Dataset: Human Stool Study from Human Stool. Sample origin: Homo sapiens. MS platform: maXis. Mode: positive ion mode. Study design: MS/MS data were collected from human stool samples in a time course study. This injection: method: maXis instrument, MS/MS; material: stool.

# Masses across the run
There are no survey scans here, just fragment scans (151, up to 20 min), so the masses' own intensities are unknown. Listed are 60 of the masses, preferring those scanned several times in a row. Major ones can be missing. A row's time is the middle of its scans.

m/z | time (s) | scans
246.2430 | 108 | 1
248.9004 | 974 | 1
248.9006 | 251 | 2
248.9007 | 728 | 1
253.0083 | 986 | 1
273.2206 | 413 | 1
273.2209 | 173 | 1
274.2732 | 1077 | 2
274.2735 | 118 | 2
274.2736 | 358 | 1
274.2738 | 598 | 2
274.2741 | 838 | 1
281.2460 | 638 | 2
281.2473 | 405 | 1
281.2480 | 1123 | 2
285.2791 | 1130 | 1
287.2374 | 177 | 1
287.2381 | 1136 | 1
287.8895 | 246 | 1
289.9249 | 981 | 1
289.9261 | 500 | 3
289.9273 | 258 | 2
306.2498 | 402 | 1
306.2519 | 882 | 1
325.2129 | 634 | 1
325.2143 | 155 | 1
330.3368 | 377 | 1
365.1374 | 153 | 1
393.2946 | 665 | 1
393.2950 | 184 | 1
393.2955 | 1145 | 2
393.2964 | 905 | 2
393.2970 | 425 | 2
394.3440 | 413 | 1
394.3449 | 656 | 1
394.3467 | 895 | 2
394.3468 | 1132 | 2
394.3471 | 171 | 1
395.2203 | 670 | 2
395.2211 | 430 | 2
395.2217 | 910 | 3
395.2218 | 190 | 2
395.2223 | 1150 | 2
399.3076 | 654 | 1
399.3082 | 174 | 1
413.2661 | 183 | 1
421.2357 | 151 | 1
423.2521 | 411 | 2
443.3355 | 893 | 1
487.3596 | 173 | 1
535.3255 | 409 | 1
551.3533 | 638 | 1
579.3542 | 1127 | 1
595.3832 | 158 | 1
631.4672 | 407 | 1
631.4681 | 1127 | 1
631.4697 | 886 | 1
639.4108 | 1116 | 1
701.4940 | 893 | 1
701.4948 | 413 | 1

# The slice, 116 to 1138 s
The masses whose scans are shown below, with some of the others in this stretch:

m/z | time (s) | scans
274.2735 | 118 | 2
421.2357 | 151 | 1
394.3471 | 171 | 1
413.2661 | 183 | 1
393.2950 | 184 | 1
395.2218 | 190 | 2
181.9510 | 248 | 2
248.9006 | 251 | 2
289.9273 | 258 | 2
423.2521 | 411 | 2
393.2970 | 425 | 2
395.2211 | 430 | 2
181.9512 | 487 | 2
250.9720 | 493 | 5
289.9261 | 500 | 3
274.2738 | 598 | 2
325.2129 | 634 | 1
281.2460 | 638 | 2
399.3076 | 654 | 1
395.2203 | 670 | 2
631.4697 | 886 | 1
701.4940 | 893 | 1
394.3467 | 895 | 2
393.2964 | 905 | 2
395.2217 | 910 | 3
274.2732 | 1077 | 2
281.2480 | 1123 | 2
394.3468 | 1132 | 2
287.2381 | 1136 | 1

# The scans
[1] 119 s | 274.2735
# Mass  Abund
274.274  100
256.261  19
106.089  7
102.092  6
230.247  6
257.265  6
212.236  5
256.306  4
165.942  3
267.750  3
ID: Tentative composition C16H36NO2+.

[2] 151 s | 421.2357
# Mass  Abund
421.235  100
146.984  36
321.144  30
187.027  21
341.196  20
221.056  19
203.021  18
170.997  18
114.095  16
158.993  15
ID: Tentative composition C18H39NaO7P+. This scan alone may not settle the call.

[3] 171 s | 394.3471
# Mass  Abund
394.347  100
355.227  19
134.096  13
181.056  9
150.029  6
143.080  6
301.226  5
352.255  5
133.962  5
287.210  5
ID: No formula scored well. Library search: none.

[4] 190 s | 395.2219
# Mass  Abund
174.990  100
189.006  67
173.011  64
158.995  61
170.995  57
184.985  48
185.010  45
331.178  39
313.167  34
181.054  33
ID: Likely metal adduct ion. This scan alone may not settle the call.

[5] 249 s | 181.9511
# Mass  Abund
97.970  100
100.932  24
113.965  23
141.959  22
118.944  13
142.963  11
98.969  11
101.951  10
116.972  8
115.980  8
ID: Likely inorganic or metal-containing ion.

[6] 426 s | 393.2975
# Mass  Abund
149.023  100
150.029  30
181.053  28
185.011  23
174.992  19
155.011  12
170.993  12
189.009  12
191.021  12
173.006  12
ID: Tentative composition C22H42NaO4+. This scan alone may not settle the call. Much of the strong signal is not assigned to this ion.

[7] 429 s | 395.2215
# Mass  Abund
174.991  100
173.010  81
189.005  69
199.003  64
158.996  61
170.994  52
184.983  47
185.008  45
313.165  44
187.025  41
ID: Likely metal adduct ion. This scan alone may not settle the call.

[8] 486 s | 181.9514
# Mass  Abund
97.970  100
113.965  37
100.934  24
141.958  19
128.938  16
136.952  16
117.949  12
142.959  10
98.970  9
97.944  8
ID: Likely inorganic or metal-containing ion.

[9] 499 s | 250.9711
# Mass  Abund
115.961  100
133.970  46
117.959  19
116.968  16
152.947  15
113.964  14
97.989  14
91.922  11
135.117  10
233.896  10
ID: Formula candidates: C7H8ClN2O2S2+, score 0.26. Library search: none.

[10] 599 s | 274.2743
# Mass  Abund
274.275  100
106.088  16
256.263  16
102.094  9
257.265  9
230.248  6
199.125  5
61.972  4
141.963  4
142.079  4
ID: Tentative composition C16H36NO2+.

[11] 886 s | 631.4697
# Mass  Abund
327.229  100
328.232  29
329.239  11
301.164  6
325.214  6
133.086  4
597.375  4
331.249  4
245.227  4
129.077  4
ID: Tentative composition C40H64NaO4+. This scan alone may not settle the call.

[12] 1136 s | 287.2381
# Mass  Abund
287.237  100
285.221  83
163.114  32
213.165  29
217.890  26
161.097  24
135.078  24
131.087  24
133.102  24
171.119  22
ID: Tentative composition C20H31O+.
Annotated peaks: 287.237 = precursor; 213.165 = C16H21+ loss of C4H10O; 171.119 = C13H15+; 163.114 = C11H15O+; 161.097 = C11H13O+; 133.102 = C10H13+; 131.087 = C10H11+

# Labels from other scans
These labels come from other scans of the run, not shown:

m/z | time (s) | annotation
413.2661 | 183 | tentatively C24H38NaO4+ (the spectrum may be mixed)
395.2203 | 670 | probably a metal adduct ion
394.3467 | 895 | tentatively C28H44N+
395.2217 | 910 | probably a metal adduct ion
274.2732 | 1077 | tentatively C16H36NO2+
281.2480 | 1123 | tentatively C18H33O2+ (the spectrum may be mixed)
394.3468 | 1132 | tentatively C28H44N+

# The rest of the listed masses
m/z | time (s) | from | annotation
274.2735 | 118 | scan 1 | tentatively C16H36NO2+
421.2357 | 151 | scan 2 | tentatively C18H39NaO7P+
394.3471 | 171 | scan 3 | unlabelled
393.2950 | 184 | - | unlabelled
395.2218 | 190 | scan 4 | probably a metal adduct ion
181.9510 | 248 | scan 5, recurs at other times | probably an inorganic or metal-containing ion (perhaps background, or a peak's tail)
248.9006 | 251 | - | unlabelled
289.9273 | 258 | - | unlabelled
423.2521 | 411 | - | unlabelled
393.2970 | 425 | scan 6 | tentatively C22H42NaO4+ (the spectrum may be mixed)
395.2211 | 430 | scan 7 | probably a metal adduct ion
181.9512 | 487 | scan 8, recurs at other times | probably an inorganic or metal-containing ion (perhaps background, or a peak's tail)
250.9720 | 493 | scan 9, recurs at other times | unlabelled (perhaps background, or a peak's tail)
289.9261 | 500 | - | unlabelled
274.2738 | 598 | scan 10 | tentatively C16H36NO2+
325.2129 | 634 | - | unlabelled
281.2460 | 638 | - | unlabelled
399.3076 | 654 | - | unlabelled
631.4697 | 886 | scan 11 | tentatively C40H64NaO4+
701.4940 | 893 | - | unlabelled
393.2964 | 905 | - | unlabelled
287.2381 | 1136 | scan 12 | tentatively C20H31O+